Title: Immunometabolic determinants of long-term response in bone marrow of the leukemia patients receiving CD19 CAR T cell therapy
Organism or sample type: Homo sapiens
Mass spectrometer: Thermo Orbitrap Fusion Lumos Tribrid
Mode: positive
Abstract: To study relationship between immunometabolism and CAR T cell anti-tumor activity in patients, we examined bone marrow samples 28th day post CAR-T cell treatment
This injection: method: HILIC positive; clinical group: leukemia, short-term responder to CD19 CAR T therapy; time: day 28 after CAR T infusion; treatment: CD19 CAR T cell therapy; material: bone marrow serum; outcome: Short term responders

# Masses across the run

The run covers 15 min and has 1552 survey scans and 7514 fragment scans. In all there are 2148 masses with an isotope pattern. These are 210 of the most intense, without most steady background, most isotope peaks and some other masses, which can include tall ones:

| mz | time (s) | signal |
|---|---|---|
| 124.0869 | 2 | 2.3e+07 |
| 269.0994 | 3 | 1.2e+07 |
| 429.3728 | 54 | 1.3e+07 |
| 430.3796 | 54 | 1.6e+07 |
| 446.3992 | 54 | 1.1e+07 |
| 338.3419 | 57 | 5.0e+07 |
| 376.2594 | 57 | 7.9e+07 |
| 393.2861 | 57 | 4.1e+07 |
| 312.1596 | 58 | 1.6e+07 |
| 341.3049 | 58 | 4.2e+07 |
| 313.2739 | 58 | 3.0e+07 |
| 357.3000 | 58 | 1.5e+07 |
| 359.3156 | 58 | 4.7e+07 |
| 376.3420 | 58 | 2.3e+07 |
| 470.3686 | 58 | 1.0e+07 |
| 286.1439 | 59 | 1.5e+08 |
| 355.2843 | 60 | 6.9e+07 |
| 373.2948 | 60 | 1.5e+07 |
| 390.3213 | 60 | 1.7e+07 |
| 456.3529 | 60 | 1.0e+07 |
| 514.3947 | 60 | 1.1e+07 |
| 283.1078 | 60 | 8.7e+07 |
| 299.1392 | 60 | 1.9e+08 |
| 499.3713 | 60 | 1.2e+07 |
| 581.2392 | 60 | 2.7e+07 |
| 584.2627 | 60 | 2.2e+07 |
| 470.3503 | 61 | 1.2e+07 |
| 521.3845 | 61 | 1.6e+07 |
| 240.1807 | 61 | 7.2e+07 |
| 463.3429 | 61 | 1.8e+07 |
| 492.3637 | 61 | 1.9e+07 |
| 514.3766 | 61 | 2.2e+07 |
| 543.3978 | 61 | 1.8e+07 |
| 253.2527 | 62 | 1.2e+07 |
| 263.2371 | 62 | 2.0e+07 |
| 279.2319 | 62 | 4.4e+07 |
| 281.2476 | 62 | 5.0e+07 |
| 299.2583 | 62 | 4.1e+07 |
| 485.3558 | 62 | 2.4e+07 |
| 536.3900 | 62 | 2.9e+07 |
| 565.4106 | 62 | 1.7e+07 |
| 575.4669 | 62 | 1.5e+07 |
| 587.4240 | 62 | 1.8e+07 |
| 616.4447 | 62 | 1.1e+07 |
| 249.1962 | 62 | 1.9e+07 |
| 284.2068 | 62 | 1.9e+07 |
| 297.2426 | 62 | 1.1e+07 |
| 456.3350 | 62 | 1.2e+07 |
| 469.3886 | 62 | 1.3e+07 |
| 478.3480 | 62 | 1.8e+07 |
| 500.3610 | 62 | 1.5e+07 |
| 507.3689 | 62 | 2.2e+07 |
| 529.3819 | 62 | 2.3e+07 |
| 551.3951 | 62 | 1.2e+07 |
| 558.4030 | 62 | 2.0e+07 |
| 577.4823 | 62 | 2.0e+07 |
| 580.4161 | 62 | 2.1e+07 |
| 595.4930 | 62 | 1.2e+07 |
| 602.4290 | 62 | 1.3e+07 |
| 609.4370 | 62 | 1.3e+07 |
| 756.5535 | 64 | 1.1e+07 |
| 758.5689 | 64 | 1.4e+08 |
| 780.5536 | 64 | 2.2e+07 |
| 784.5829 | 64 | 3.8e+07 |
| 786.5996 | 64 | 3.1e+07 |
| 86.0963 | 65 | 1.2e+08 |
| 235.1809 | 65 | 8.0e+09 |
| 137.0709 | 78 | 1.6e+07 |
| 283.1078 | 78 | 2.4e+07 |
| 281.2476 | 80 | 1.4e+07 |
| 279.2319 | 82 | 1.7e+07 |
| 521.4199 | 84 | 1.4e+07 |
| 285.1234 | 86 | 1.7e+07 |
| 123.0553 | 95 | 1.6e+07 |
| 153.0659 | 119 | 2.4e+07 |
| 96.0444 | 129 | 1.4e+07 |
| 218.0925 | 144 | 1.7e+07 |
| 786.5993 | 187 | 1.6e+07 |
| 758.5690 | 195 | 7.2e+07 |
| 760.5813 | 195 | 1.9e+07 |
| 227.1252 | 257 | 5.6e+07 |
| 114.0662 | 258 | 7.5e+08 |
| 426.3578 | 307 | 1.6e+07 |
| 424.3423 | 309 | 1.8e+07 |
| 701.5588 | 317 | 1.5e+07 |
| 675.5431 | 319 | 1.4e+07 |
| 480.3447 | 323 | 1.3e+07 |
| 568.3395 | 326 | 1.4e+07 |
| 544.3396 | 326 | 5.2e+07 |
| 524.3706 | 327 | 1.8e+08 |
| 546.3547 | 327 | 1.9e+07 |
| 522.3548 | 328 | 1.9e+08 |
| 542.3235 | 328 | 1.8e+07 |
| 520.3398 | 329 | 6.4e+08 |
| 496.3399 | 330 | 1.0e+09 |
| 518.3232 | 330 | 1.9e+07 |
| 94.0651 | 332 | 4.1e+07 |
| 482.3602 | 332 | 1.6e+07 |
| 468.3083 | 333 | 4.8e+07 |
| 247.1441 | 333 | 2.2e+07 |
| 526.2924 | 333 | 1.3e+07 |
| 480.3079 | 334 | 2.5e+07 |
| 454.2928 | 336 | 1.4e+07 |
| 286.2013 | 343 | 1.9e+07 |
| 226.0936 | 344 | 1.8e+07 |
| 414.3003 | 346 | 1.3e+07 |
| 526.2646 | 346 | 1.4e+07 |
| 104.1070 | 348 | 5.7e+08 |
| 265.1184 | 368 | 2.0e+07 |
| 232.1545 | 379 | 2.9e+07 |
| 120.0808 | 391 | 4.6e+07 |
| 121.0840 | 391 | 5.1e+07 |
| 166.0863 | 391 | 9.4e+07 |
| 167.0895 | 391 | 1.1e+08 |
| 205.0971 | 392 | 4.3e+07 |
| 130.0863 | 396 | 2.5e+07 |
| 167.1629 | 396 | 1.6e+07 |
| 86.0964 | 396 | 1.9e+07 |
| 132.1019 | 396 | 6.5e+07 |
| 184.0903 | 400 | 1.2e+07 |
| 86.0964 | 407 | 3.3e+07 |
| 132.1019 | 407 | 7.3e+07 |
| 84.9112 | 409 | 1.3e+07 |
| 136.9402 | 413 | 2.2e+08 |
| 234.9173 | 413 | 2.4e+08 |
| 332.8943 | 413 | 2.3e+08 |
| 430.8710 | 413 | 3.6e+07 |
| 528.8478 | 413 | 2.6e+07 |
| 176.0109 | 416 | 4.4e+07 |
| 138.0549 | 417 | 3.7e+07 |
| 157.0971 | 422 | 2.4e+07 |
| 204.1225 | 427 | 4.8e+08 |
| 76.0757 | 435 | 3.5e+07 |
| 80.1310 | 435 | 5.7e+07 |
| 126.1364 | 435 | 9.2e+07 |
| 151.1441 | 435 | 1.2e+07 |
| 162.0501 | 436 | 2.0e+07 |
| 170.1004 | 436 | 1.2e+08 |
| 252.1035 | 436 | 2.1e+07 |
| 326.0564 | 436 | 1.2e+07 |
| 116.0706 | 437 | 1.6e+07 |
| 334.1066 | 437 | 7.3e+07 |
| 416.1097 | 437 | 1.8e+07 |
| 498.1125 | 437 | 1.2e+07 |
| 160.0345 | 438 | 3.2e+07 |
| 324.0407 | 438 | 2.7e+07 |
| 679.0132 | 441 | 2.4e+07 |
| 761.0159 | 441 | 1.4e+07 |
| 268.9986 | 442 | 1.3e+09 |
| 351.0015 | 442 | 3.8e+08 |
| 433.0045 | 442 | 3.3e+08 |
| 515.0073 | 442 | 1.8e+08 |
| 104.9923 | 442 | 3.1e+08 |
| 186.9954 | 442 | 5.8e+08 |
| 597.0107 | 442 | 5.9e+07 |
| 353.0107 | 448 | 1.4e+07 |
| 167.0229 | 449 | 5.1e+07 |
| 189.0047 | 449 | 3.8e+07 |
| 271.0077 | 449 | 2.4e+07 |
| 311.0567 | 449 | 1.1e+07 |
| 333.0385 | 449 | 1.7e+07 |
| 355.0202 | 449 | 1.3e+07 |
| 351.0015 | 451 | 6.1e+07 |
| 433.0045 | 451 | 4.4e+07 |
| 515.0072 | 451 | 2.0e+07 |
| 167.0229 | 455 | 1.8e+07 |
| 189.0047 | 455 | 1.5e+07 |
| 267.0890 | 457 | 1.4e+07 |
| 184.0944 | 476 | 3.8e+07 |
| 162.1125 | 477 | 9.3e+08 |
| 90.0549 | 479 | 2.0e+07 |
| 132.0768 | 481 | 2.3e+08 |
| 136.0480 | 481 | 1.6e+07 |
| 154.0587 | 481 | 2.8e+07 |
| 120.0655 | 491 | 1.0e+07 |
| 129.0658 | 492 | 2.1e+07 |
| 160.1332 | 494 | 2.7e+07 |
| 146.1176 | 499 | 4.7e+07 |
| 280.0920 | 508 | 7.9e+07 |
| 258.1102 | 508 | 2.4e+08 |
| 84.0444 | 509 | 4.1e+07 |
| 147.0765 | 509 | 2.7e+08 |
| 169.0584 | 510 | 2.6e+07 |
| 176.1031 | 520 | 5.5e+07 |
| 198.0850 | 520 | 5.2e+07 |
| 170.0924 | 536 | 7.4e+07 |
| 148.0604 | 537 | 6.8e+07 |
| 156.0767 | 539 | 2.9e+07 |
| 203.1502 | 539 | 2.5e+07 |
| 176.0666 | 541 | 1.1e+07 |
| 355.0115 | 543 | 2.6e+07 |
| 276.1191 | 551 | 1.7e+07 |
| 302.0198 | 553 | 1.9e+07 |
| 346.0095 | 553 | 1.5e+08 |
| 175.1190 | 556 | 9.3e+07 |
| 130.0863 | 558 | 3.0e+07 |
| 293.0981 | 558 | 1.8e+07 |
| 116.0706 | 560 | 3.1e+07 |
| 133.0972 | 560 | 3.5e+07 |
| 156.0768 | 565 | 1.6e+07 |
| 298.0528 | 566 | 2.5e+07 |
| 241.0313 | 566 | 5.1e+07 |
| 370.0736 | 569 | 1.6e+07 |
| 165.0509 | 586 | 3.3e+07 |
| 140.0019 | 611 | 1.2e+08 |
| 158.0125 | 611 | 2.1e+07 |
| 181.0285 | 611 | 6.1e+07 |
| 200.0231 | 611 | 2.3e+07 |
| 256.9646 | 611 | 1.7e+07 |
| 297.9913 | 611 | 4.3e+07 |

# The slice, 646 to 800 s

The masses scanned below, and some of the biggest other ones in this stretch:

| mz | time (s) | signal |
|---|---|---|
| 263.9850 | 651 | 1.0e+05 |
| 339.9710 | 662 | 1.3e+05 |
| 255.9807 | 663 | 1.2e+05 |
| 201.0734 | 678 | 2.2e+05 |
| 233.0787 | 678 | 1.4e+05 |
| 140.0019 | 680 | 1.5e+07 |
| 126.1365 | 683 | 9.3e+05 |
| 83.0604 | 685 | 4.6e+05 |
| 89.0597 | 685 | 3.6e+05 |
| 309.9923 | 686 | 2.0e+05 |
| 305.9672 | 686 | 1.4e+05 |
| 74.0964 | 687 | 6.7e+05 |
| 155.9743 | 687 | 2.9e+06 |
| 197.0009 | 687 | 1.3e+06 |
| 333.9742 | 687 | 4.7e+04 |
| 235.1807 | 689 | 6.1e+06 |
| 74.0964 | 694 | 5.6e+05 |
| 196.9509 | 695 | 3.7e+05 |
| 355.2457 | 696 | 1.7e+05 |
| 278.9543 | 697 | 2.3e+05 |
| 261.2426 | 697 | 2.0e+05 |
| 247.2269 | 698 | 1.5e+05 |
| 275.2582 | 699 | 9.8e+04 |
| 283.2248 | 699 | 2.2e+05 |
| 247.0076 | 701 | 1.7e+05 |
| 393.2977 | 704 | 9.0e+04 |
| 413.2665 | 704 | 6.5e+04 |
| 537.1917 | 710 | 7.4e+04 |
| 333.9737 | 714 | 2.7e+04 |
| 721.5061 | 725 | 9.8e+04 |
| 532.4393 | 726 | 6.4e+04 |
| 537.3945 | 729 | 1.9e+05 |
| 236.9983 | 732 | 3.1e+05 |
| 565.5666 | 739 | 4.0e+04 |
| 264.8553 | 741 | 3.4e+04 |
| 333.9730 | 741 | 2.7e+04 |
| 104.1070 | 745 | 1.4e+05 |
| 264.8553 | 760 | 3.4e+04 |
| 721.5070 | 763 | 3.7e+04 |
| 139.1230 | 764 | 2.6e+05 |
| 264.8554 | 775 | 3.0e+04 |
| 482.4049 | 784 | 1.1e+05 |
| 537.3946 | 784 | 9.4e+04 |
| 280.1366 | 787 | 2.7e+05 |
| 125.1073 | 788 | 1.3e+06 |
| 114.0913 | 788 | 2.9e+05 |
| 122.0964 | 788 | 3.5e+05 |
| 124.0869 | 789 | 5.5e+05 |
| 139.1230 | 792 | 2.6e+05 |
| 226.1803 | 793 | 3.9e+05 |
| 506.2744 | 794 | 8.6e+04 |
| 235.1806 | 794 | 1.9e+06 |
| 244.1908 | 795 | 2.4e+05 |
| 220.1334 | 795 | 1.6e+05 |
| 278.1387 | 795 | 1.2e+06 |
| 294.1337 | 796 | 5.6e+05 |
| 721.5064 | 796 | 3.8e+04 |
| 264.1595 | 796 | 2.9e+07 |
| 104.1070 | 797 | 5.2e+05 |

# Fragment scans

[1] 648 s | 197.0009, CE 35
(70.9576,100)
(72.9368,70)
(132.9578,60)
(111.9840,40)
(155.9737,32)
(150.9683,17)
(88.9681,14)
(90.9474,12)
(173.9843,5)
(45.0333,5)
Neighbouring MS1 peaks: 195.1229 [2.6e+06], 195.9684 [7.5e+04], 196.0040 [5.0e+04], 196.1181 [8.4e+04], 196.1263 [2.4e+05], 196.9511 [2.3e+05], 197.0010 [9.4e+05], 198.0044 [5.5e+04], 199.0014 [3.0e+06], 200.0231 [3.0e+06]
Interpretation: Reads as inorganic or metal-containing ion.

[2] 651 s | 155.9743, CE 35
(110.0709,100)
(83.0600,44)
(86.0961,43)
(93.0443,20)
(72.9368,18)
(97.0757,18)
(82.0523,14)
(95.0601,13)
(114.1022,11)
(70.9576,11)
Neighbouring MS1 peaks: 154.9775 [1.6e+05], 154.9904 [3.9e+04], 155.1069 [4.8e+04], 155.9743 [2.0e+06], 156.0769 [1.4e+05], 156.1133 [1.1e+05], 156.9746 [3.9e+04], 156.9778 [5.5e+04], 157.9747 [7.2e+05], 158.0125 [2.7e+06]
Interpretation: No formula scored well. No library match.

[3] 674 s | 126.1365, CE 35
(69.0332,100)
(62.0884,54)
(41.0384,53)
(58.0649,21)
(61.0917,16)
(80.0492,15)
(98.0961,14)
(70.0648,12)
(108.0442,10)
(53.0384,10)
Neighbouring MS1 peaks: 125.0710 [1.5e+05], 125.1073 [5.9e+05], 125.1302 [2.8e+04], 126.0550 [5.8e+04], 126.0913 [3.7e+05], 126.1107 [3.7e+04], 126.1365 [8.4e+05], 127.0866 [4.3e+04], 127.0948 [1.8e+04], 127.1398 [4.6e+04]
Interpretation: No formula scored well. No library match.

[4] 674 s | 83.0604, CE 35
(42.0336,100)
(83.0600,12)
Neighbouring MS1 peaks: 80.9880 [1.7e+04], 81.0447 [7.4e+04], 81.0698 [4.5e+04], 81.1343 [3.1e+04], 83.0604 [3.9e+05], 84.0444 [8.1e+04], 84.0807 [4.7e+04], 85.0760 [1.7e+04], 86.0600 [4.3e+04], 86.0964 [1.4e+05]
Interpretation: Ion formula C4H7N2+; adduct and structure open.
Peak assignments: m/z 83.0600 C4H7N2+ precursor; m/z 42.0336 C2H4N+ (C2H3N lost)

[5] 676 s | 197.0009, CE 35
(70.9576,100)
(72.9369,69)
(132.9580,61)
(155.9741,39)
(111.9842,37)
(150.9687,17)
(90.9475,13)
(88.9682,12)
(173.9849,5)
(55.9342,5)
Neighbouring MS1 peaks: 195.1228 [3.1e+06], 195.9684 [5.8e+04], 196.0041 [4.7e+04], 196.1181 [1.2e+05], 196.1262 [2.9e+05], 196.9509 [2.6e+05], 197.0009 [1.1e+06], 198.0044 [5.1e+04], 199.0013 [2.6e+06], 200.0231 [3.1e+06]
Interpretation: Reads as inorganic or metal-containing ion.

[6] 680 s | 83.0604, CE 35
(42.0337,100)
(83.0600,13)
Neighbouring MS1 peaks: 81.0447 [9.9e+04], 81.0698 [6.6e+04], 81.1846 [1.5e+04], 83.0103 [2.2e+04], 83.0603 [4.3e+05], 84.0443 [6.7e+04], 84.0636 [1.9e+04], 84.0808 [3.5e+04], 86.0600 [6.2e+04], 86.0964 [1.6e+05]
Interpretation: Ion formula C4H7N2+; adduct and structure open.
Peak assignments: m/z 83.0600 C4H7N2+ precursor; m/z 42.0337 C2H4N+ (C2H3N lost)

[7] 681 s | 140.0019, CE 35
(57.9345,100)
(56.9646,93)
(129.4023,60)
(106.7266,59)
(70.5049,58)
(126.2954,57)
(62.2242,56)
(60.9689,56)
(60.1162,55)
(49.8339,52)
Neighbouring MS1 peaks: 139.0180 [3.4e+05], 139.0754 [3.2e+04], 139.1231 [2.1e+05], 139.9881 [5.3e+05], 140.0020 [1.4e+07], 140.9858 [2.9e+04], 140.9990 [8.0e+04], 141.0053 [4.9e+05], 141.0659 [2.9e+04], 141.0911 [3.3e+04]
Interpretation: Reads as inorganic or metal-containing ion. This scan alone may not settle the call.

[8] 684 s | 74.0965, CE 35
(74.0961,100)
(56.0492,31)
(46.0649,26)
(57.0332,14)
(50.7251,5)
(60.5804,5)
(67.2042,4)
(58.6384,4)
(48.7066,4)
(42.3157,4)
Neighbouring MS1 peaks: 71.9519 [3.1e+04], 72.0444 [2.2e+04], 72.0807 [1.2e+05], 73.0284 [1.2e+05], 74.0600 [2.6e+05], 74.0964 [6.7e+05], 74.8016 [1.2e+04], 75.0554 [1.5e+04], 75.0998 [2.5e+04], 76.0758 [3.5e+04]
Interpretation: Ion formula C4H12N+; adduct and structure open.

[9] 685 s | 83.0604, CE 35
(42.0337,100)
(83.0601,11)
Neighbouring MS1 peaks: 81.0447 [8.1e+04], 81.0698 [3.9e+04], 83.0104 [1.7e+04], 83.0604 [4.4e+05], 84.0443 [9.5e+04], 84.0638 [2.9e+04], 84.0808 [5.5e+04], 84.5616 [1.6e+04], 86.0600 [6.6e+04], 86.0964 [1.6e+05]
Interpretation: Ion formula C4H7N2+; adduct and structure open.
Peak assignments: m/z 83.0601 C4H7N2+ precursor; m/z 42.0337 C2H4N+ (C2H3N lost)

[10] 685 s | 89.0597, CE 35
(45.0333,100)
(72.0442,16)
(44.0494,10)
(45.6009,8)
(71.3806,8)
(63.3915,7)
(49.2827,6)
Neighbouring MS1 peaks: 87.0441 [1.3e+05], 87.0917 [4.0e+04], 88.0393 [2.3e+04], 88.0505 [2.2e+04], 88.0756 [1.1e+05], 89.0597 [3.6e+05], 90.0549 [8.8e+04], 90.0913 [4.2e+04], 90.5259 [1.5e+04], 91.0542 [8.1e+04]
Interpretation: Ion formula C4H9O2+; adduct and structure open. Possibly formed in the source.
Peak assignments: m/z 45.0333 C2H5O+ (C2H4O lost)

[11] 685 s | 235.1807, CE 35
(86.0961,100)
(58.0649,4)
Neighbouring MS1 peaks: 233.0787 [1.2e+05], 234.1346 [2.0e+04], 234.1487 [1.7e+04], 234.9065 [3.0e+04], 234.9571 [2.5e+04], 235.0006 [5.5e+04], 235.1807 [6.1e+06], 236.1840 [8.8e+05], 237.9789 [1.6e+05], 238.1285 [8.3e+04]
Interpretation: C14H23N2O+; most likely C14H22N2O as [M+H]+. No structure assigned.
Peak assignments: m/z 86.0961 C5H12N+; m/z 58.0649 C3H8N+

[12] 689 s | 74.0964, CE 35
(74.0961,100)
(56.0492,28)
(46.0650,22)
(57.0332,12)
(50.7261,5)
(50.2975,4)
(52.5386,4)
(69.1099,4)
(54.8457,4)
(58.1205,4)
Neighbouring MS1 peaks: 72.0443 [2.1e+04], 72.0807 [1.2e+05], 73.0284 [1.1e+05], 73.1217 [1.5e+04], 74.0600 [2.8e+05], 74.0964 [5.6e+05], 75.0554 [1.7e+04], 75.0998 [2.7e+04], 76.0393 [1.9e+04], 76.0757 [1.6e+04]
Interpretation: Ion formula C4H12N+; adduct and structure open.

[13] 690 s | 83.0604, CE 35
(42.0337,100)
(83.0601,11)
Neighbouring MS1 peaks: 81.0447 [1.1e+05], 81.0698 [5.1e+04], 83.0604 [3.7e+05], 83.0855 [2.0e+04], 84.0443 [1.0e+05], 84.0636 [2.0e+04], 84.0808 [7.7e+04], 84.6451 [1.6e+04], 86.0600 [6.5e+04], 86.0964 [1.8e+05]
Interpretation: Ion formula C4H7N2+; adduct and structure open.
Peak assignments: m/z 83.0601 C4H7N2+ precursor; m/z 42.0337 C2H4N+ (C2H3N lost)

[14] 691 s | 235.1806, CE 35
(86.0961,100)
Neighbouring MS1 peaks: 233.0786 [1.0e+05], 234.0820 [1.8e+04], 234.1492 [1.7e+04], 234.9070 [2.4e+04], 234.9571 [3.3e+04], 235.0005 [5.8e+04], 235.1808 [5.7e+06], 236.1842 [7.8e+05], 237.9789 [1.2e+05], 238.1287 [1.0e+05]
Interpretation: C14H23N2O+; most likely C14H22N2O as [M+H]+. No structure assigned.
Peak assignments: m/z 86.0961 C5H12N+

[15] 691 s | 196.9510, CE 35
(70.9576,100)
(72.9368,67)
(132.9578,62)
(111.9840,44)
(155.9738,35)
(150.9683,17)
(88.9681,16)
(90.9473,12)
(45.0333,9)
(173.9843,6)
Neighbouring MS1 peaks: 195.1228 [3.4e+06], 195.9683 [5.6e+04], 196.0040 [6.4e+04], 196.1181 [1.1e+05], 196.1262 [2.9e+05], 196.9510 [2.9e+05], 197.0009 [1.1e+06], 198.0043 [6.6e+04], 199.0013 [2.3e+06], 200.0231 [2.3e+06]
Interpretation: Reads as inorganic or metal-containing ion. The spectrum may be mixed.

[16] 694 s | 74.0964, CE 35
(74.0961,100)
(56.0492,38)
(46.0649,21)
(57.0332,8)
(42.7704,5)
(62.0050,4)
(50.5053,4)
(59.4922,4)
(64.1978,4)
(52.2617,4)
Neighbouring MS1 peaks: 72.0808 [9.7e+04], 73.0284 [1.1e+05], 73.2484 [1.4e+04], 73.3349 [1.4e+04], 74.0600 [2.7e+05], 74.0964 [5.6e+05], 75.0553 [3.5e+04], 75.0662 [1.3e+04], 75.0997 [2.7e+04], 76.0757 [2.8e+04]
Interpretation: Ion formula C4H12N+; adduct and structure open.

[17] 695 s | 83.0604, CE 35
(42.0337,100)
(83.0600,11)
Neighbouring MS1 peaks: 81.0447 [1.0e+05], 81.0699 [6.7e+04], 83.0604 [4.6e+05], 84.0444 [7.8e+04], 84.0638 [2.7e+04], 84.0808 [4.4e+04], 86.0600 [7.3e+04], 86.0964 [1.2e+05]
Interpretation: Ion formula C4H7N2+; adduct and structure open.
Peak assignments: m/z 83.0600 C4H7N2+ precursor; m/z 42.0337 C2H4N+ (C2H3N lost)

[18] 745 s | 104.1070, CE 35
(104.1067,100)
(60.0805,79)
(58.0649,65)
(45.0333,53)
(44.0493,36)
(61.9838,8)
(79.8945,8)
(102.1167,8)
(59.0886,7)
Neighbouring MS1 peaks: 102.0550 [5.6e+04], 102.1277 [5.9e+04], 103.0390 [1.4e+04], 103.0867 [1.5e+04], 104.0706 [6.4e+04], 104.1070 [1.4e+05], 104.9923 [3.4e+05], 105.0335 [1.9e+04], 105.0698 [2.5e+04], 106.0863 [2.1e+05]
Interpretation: Tentatively Choline, C[N+](C)(C)CCO (C5H14NO, [M]+). Class: Organonitrogen compounds.
Structure candidates for C5H14NO [M]+, most likely first: 64% Choline, C[N+](C)(C)CCO; 36% none of these
Peak assignments: m/z 104.1067 C5H14NO+ precursor; m/z 60.0805 C3H10N+ (C2H4O lost); m/z 58.0649 C3H8N+ (C2H6O lost); m/z 45.0333 C2H5O+ (C3H9N lost); m/z 44.0493 C2H6N+ (C3H8O lost)

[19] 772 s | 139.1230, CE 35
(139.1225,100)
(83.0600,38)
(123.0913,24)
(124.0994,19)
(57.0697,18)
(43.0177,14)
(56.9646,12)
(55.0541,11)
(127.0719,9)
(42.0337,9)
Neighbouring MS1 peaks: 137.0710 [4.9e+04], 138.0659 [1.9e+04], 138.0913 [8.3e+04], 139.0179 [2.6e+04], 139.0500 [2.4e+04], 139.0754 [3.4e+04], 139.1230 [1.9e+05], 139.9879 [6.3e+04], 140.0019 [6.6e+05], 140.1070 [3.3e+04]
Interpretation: Ion formula C8H15N2+; adduct and structure open. This scan alone may not settle the call.
Structure candidates, most likely first: 4% 5-tert-butyl-2-methyl-1H-imidazole, Cc1ncc(C(C)(C)C)[nH]1 as [M+H]+; 4% C4mim, CCCCn1cc[n+](C)c1 as [M]+; 3% 2-tert-butyl-1,4-dihydropyrazine, CC(C)(C)C1=CNC=CN1 as [M+H]+; 89% none of these
Peak assignments: m/z 139.1225 C8H15N2+ precursor; m/z 123.0913 C7H11N2+ (CH4 lost); m/z 83.0600 C4H7N2+ (C4H8 lost); m/z 57.0697 C4H9+ (C4H6N2 lost); m/z 55.0541 C4H7+ (C4H8N2 lost); m/z 42.0337 C2H4N+ (C6H11N lost)

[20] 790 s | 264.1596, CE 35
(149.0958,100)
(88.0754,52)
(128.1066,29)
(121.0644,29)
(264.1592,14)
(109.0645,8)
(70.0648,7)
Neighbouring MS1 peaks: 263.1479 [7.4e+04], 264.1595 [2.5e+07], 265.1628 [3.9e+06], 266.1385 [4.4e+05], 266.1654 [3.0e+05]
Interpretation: Ion formula C15H22NO3+; adduct and structure open. Class: Organooxygen compounds.
Peak assignments: m/z 264.1592 C15H22NO3+ precursor; m/z 149.0958 C10H13O+; m/z 128.1066 C7H14NO+; m/z 121.0644 C8H9O+; m/z 109.0645 C7H9O+; m/z 88.0754 C4H10NO+; m/z 70.0648 C4H8N+

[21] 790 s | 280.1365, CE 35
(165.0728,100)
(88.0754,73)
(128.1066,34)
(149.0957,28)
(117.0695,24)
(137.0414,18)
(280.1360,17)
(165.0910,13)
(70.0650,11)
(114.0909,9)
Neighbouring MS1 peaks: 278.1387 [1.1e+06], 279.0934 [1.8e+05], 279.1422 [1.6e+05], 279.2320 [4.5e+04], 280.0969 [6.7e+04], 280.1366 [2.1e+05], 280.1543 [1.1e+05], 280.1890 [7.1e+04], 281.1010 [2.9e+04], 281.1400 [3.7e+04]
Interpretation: [M+H]+ of C15H21NO2S. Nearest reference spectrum 2-Methyl-4'-(methylthio)-2-morpholinopropiophenone, c1(SC)ccc(C(=O)C(C)(C)N2CCOCC2)cc1; the fit is partial, so an isomer is as likely.
Peak assignments: m/z 280.1360 C15H22NO2S+ precursor; m/z 165.0728 C10H13S+; m/z 137.0414 C8H9S+; m/z 128.1066 C7H14NO+; m/z 117.0695 C9H9+; m/z 114.0909 C6H12NO+; m/z 88.0754 C4H10NO+; m/z 70.0650 C4H8N+

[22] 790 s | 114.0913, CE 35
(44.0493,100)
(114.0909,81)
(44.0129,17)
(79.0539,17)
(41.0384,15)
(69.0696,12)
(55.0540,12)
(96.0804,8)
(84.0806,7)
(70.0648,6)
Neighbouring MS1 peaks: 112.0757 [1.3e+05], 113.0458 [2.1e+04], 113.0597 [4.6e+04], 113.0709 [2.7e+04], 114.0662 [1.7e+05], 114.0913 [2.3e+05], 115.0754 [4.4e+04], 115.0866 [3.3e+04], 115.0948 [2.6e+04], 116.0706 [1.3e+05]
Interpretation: Ion formula C6H12NO+; adduct and structure open. Class: Lactams.
Peak assignments: m/z 114.0909 C6H12NO+ precursor; m/z 96.0804 C6H10N+ (H2O lost); m/z 84.0806 C5H10N+ (CH2O lost); m/z 79.0539 C6H7+ (H2O + NH3 lost); m/z 70.0648 C4H8N+ (C2H4O lost); m/z 69.0696 C5H9+ (CH3NO lost); m/z 55.0540 C4H7+ (C2H5NO lost); m/z 44.0493 C2H6N+ (C4H6O lost); m/z 44.0129 CH2NO+ (C5H10 lost); m/z 41.0384 C3H5+ (C3H7NO lost)

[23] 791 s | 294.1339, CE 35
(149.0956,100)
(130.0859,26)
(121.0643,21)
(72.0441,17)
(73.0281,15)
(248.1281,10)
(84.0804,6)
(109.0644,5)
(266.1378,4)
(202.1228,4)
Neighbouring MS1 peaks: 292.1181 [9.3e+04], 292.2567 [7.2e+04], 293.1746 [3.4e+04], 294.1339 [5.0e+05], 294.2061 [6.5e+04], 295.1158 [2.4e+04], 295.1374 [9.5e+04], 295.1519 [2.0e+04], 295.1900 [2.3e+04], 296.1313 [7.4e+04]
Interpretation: C15H20NO5+; most likely C15H19NO5 as [M+H]+. No structure assigned.
Peak assignments: m/z 266.1378 C14H20NO4+ (CO lost); m/z 248.1281 C14H18NO3+ (CH2O2 lost); m/z 202.1228 C13H16NO+ (C2H4O4 lost); m/z 149.0956 C10H13O+; m/z 130.0859 C6H12NO2+; m/z 121.0643 C8H9O+; m/z 109.0644 C7H9O+; m/z 84.0804 C5H10N+; m/z 73.0281 C3H5O2+; m/z 72.0441 C3H6NO+

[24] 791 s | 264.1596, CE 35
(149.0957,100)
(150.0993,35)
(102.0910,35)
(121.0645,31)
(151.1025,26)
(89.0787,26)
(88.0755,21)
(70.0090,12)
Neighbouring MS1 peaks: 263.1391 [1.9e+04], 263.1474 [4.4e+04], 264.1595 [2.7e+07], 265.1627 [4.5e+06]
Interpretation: C15H22NO3+; most likely C15H21NO3 as [M+H]+. No structure assigned.
Structure candidates for C15H21NO3 [M+H]+, most likely first: 6% 2-(4-methoxyphenyl)-2-methyl-1-morpholin-4-ylpropan-1-one, COc1ccc(C(C)(C)C(=O)N2CCOCC2)cc1; 4% 1-(4-methoxyphenyl)-2-methyl-2-morpholin-4-ylpropan-1-one, COc1ccc(C(=O)C(C)(C)N2CCOCC2)cc1; 3% 2-(2-methoxyphenyl)-2-methyl-1-morpholin-4-ylpropan-1-one, COc1ccccc1C(C)(C)C(=O)N1CCOCC1; 87% none of these
Peak assignments: m/z 149.0957 C10H13O+; m/z 121.0645 C8H9O+; m/z 102.0910 C5H12NO+; m/z 88.0755 C4H10NO+

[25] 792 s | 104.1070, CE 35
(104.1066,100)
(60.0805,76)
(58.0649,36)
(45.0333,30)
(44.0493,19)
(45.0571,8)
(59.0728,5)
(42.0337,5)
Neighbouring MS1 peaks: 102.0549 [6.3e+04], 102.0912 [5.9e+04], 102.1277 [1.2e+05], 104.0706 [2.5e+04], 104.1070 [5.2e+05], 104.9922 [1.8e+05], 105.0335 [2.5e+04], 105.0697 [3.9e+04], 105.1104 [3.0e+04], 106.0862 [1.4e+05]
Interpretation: [M]+ of Choline (C5H14NO); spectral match. C[N+](C)(C)CCO No standard was run, so an isomer is possible. (Organonitrogen compounds).
Peak assignments: m/z 104.1066 C5H14NO+ precursor; m/z 60.0805 C3H10N+ protonated trimethylamine; m/z 58.0649 C3H8N+ dimethyliminium; m/z 45.0333 C2H5O+ (C3H9N lost); m/z 44.0493 C2H6N+ (C3H8O lost); m/z 42.0337 C2H4N+

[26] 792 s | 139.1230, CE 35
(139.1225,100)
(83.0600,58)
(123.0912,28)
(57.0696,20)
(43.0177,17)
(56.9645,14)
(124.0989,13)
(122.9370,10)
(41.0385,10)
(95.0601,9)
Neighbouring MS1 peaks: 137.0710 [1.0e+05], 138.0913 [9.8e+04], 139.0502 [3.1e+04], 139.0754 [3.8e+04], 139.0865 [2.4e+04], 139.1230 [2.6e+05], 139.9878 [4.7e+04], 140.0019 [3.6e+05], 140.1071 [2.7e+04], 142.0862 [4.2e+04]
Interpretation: Ion formula C8H15N2+; adduct and structure open.
Peak assignments: m/z 139.1225 C8H15N2+ precursor; m/z 123.0912 C7H11N2+ (CH4 lost); m/z 95.0601 C5H7N2+ (C3H8 lost); m/z 83.0600 C4H7N2+ (C4H8 lost); m/z 57.0696 C4H9+ (C4H6N2 lost); m/z 41.0385 C3H5+ (C5H10N2 lost)

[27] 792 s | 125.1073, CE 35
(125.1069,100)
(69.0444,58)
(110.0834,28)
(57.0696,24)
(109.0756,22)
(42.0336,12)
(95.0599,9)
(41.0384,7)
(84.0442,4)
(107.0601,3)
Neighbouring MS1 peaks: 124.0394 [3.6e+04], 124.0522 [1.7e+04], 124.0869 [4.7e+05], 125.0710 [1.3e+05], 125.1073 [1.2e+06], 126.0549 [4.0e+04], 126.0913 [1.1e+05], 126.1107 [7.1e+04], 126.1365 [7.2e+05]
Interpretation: Ion formula C7H13N2+; adduct and structure open. Class: Azoles.
Peak assignments: m/z 125.1069 C7H13N2+ precursor; m/z 109.0756 C6H9N2+ (CH4 lost); m/z 95.0599 C5H7N2+ (C2H6 lost); m/z 69.0444 C3H5N2+ (C4H8 lost); m/z 57.0696 C4H9+ (C3H4N2 lost); m/z 42.0336 C2H4N+ (C5H9N lost); m/z 41.0384 C3H5+ (C4H8N2 lost)

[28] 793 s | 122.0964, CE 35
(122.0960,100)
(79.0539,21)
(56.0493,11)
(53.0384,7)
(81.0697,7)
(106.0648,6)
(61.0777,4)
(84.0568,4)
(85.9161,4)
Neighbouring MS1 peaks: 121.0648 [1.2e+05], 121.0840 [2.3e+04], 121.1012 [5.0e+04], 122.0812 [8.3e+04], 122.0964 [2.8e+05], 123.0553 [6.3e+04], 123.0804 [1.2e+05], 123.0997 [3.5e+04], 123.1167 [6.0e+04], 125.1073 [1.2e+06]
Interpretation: Ion formula C8H12N+; adduct and structure open.
Peak assignments: m/z 122.0960 C8H12N+ precursor; m/z 106.0648 C7H8N+ (CH4 lost); m/z 81.0697 C6H9+ (C2H3N lost); m/z 79.0539 C6H7+ (C2H5N lost); m/z 56.0493 C3H6N+ (C5H6 lost); m/z 53.0384 C4H5+ (C4H7N lost)

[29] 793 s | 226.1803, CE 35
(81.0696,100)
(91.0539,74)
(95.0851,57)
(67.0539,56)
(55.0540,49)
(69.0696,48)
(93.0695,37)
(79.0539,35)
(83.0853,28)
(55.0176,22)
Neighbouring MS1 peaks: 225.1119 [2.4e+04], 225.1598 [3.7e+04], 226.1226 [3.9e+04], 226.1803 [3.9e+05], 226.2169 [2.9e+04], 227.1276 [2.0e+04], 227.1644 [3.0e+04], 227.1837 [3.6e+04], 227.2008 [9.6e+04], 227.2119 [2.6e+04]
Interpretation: Ion formula C13H24NO2+; adduct and structure open.
Peak assignments: m/z 95.0851 C7H11+; m/z 93.0695 C7H9+; m/z 91.0539 C7H7+; m/z 83.0853 C6H11+; m/z 81.0696 C6H9+; m/z 79.0539 C6H7+; m/z 69.0696 C5H9+; m/z 67.0539 C5H7+; m/z 55.0540 C4H7+; m/z 55.0176 C3H3O+

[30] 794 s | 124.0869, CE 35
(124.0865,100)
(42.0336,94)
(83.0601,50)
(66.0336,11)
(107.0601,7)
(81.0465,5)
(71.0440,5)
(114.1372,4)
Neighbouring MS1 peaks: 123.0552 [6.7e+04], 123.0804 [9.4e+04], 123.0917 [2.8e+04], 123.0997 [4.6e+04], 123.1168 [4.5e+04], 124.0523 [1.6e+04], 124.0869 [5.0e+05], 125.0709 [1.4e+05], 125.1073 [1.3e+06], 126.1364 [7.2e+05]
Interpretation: Ion formula C6H10N3+; adduct and structure open.
Peak assignments: m/z 124.0865 C6H10N3+ precursor; m/z 107.0601 C6H7N2+ (NH3 lost); m/z 83.0601 C4H7N2+ (C2H3N lost); m/z 66.0336 C4H4N+ (C2H6N2 lost); m/z 42.0336 C2H4N+ (C4H6N2 lost)

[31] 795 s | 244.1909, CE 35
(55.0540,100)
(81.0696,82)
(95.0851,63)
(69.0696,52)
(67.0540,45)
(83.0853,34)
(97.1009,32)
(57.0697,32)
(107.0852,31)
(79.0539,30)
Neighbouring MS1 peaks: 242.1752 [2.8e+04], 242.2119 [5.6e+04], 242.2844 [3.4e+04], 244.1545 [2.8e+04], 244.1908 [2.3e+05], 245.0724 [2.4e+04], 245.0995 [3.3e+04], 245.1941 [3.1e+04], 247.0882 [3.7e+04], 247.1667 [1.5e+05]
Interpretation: Ion formula C13H26NO3+; adduct and structure open.
Peak assignments: m/z 107.0852 C8H11+; m/z 97.1009 C7H13+; m/z 95.0851 C7H11+; m/z 83.0853 C6H11+; m/z 81.0696 C6H9+; m/z 79.0539 C6H7+; m/z 69.0696 C5H9+; m/z 67.0540 C5H7+; m/z 57.0697 C4H9+; m/z 55.0540 C4H7+

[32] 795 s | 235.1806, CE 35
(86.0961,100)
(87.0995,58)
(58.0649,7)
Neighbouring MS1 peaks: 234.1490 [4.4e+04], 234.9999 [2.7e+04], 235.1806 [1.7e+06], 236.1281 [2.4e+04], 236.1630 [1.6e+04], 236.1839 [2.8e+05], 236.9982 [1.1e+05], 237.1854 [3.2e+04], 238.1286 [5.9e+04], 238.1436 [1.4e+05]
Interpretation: C14H23N2O+; most likely C14H22N2O as [M+H]+. No structure assigned. Class: Benzene and substituted derivatives.
Peak assignments: m/z 86.0961 C5H12N+; m/z 58.0649 C3H8N+

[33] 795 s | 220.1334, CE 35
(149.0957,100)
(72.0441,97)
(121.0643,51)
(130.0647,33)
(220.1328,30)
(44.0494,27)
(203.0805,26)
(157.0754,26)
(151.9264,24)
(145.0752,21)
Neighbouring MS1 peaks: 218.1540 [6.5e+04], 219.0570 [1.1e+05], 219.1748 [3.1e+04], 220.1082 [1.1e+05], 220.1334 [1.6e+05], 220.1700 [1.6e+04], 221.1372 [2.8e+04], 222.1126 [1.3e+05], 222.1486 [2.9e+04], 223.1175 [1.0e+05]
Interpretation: Ion formula probably C13H18NO2+. The call may need more than this one scan.
Peak assignments: m/z 220.1328 C13H18NO2+ precursor; m/z 149.0957 C10H13O+ (C3H5NO lost); m/z 130.0647 C9H8N+ (C4H10O2 lost); m/z 121.0643 C8H9O+ (C5H9NO lost); m/z 72.0441 C3H6NO+; m/z 44.0494 C2H6N+

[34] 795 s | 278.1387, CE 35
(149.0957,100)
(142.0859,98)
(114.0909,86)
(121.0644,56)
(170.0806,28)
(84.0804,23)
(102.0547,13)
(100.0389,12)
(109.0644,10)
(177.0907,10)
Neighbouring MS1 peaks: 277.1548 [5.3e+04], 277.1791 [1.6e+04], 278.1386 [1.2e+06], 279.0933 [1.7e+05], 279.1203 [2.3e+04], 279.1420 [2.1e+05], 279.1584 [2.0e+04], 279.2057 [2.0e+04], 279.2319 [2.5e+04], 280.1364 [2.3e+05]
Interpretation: C15H20NO4+; most likely C15H19NO4 as [M+H]+. No structure assigned.
Peak assignments: m/z 177.0907 C11H13O2+; m/z 170.0806 C8H12NO3+; m/z 149.0957 C10H13O+; m/z 142.0859 C7H12NO2+; m/z 121.0644 C8H9O+; m/z 114.0909 C6H12NO+; m/z 109.0644 C7H9O+; m/z 102.0547 C4H8NO2+; m/z 100.0389 C4H6NO2+; m/z 84.0804 C5H10N+

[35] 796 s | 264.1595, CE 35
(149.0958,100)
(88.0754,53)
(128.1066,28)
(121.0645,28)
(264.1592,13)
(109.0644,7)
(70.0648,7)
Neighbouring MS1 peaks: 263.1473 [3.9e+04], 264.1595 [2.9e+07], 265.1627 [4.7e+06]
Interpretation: C15H22NO3+; most likely C15H21NO3 as [M+H]+. No structure assigned. Class: Organooxygen compounds.
Structure candidates for C15H21NO3 [M+H]+, most likely first: 49% 1-(4-methoxyphenyl)-2-methyl-2-morpholin-4-ylpropan-1-one, COc1ccc(C(=O)C(C)(C)N2CCOCC2)cc1; 26% 1-(3-methoxyphenyl)-2-methyl-2-morpholin-4-ylpropan-1-one, COc1cccc(C(=O)C(C)(C)N2CCOCC2)c1; 25% none of these
Peak assignments: m/z 264.1592 C15H22NO3+ precursor; m/z 149.0958 C10H13O+; m/z 128.1066 C7H14NO+; m/z 121.0645 C8H9O+; m/z 109.0644 C7H9O+; m/z 88.0754 C4H10NO+; m/z 70.0648 C4H8N+

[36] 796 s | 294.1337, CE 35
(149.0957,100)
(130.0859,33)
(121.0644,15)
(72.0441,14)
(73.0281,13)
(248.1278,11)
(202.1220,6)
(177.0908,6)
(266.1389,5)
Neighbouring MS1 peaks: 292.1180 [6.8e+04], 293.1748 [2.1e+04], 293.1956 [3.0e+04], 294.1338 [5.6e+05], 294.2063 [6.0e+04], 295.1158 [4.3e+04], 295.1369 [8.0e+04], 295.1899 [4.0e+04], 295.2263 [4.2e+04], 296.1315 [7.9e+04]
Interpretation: C15H20NO5+; most likely C15H19NO5 as [M+H]+. No structure assigned.
Peak assignments: m/z 248.1278 C14H18NO3+ (CH2O2 lost); m/z 202.1220 C13H16NO+ (C2H4O4 lost); m/z 177.0908 C11H13O2+; m/z 149.0957 C10H13O+; m/z 130.0859 C6H12NO2+; m/z 121.0644 C8H9O+; m/z 73.0281 C3H5O2+; m/z 72.0441 C3H6NO+

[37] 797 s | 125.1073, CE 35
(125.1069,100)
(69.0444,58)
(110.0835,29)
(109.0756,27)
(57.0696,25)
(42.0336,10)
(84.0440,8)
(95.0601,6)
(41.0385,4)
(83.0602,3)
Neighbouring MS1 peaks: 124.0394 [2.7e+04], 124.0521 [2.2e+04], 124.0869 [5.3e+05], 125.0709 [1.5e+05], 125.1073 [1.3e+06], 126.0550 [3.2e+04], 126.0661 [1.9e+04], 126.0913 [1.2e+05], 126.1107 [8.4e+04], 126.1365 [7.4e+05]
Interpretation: Ion formula C7H13N2+; adduct and structure open. Class: Azoles.
Peak assignments: m/z 125.1069 C7H13N2+ precursor; m/z 109.0756 C6H9N2+ (CH4 lost); m/z 95.0601 C5H7N2+ (C2H6 lost); m/z 83.0602 C4H7N2+ (C3H6 lost); m/z 69.0444 C3H5N2+ (C4H8 lost); m/z 57.0696 C4H9+ (C3H4N2 lost); m/z 42.0336 C2H4N+ (C5H9N lost); m/z 41.0385 C3H5+ (C4H8N2 lost)

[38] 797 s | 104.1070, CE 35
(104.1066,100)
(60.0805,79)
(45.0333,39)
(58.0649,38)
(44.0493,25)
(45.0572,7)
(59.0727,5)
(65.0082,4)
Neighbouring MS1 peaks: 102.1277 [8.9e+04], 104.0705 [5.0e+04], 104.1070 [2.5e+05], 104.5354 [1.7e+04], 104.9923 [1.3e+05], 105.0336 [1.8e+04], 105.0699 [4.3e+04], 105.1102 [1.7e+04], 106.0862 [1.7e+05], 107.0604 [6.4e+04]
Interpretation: [M]+ of Choline (C5H14NO); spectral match. C[N+](C)(C)CCO.
Peak assignments: m/z 104.1066 C5H14NO+ precursor; m/z 60.0805 C3H10N+ protonated trimethylamine; m/z 58.0649 C3H8N+ dimethyliminium; m/z 45.0333 C2H5O+ (C3H9N lost); m/z 44.0493 C2H6N+ (C3H8O lost)

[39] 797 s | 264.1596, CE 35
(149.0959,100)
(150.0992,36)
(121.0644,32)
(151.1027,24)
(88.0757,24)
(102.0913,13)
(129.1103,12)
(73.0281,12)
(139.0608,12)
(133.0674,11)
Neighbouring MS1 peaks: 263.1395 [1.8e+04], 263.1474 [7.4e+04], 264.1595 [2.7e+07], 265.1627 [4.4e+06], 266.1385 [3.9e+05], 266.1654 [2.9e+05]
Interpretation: C15H22NO3+; most likely C15H21NO3 as [M+H]+. No structure assigned.
Structure candidates for C15H21NO3 [M+H]+, most likely first: 6% 2-(4-methoxyphenyl)-2-methyl-1-morpholin-4-ylpropan-1-one, COc1ccc(C(C)(C)C(=O)N2CCOCC2)cc1; 4% 1-(4-methoxyphenyl)-2-methyl-2-morpholin-4-ylpropan-1-one, COc1ccc(C(=O)C(C)(C)N2CCOCC2)cc1; 3% 2-(2-methoxyphenyl)-2-methyl-1-morpholin-4-ylpropan-1-one, COc1ccccc1C(C)(C)C(=O)N1CCOCC1; 87% none of these
Peak assignments: m/z 149.0959 C10H13O+; m/z 121.0644 C8H9O+; m/z 102.0913 C5H12NO+; m/z 88.0757 C4H10NO+; m/z 73.0281 C3H5O2+

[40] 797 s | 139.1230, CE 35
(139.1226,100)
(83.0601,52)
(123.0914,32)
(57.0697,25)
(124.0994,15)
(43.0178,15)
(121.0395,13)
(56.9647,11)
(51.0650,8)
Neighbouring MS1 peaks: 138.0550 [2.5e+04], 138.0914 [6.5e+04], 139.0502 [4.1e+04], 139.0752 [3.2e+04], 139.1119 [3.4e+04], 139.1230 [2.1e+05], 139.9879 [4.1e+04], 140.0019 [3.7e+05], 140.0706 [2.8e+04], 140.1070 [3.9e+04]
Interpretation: Ion formula C8H15N2+; adduct and structure open.
Peak assignments: m/z 139.1226 C8H15N2+ precursor; m/z 123.0914 C7H11N2+ (CH4 lost); m/z 83.0601 C4H7N2+ (C4H8 lost); m/z 57.0697 C4H9+ (C4H6N2 lost)

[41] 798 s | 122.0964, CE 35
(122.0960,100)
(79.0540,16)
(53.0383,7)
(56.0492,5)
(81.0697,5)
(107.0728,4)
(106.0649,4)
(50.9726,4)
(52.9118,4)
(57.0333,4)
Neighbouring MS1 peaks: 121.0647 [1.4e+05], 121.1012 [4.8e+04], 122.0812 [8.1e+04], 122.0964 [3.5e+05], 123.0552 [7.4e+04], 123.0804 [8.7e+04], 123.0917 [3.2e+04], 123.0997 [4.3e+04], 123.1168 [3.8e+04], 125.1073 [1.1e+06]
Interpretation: C8H12N+; most likely C8H11N as [M+H]+. No structure assigned.
Structure candidates for C8H11N [M+H]+, most likely first: 51% 2,4,6-Trimethylpyridine, Cc1cc(C)nc(C)c1; 6% 2,3,6-trimethylpyridine, Cc1ccc(C)c(C)n1; 43% none of these
Peak assignments: m/z 122.0960 C8H12N+ precursor; m/z 107.0728 C7H9N+•; m/z 106.0649 C7H8N+ (CH4 lost); m/z 81.0697 C6H9+ (C2H3N lost); m/z 79.0540 C6H7+ (C2H5N lost); m/z 56.0492 C3H6N+ (C5H6 lost); m/z 53.0383 C4H5+ (C4H7N lost)

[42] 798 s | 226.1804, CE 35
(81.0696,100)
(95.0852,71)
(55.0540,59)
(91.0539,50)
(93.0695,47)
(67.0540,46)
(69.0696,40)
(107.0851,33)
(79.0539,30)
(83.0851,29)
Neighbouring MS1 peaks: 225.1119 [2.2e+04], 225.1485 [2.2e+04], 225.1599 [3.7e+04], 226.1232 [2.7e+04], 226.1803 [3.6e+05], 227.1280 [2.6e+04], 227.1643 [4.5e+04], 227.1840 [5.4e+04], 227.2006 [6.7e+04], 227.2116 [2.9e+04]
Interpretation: Ion formula C13H24NO2+; adduct and structure open.
Peak assignments: m/z 107.0851 C8H11+; m/z 95.0852 C7H11+; m/z 93.0695 C7H9+; m/z 91.0539 C7H7+; m/z 83.0851 C6H11+; m/z 81.0696 C6H9+; m/z 79.0539 C6H7+; m/z 69.0696 C5H9+; m/z 67.0540 C5H7+; m/z 55.0540 C4H7+

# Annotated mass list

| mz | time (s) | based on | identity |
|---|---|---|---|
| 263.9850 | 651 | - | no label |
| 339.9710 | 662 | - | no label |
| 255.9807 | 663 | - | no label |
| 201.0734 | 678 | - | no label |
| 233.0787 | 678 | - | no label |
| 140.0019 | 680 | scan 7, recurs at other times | probably an inorganic or metal-containing ion (perhaps background, or a peak's tail) |
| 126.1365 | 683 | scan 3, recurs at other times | no label (perhaps background, or a peak's tail) |
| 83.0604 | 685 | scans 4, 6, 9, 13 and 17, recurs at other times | C4H7N2+ (perhaps background, or a peak's tail) |
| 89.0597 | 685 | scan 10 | C4H9O2+ |
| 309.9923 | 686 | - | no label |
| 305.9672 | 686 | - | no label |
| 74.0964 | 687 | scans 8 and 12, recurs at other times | probably C4H12N+ (perhaps background, or a peak's tail) |
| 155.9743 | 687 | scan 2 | no label |
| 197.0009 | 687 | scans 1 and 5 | probably an inorganic or metal-containing ion |
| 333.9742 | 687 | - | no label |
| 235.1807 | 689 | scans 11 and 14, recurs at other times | probably C14H22N2O [M+H]+ (perhaps background, or a peak's tail) |
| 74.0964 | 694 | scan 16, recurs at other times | probably C4H12N+ (perhaps background, or a peak's tail) |
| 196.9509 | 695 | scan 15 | probably an inorganic or metal-containing ion |
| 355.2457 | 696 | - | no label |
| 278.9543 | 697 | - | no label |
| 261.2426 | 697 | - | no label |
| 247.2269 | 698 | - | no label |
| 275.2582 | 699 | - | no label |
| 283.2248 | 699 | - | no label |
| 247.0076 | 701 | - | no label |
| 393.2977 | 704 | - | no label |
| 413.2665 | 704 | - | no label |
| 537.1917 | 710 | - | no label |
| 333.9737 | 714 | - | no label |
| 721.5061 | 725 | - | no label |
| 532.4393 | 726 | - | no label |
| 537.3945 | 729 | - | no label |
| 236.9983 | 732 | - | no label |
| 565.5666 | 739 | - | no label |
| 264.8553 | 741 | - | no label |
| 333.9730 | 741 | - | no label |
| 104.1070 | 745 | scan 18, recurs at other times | tentatively Choline, C5H14NO [M]+ (perhaps background, or a peak's tail) |
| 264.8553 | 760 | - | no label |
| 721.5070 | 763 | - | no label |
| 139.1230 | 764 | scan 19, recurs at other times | probably C8H15N2+ (perhaps background, or a peak's tail) |
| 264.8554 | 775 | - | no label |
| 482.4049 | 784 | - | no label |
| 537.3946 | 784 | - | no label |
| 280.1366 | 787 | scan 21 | tentatively 2-Methyl-4'-(methylthio)-2-morpholinopropiophenone or an isomer, C15H21NO2S [M+H]+, usually a lab contaminant |
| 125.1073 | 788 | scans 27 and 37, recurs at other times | C7H13N2+ (perhaps background, or a peak's tail) |
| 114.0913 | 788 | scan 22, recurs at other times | C6H12NO+ (perhaps background, or a peak's tail) |
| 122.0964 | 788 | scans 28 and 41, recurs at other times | probably C8H11N [M+H]+ (perhaps background, or a peak's tail) |
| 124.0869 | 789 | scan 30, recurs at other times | C6H10N3+ (perhaps background, or a peak's tail) |
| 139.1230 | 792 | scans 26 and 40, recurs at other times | C8H15N2+ (perhaps background, or a peak's tail) |
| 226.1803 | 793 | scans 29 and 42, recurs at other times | C13H24NO2+ (perhaps background, or a peak's tail) |
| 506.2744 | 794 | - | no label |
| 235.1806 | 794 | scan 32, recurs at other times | probably C14H22N2O [M+H]+ (perhaps background, or a peak's tail) |
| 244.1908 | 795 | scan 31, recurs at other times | C13H26NO3+ (perhaps background, or a peak's tail) |
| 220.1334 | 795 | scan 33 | tentatively C13H18NO2+ |
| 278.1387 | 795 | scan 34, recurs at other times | probably C15H19NO4 [M+H]+ (perhaps background, or a peak's tail) |
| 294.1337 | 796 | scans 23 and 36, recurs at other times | probably C15H19NO5 [M+H]+ (perhaps background, or a peak's tail) |
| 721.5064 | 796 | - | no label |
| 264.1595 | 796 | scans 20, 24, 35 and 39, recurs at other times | probably C15H21NO3 [M+H]+ (perhaps background, or a peak's tail) |
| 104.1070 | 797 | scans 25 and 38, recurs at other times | putatively Choline, C5H14NO [M]+ (perhaps background, or a peak's tail) |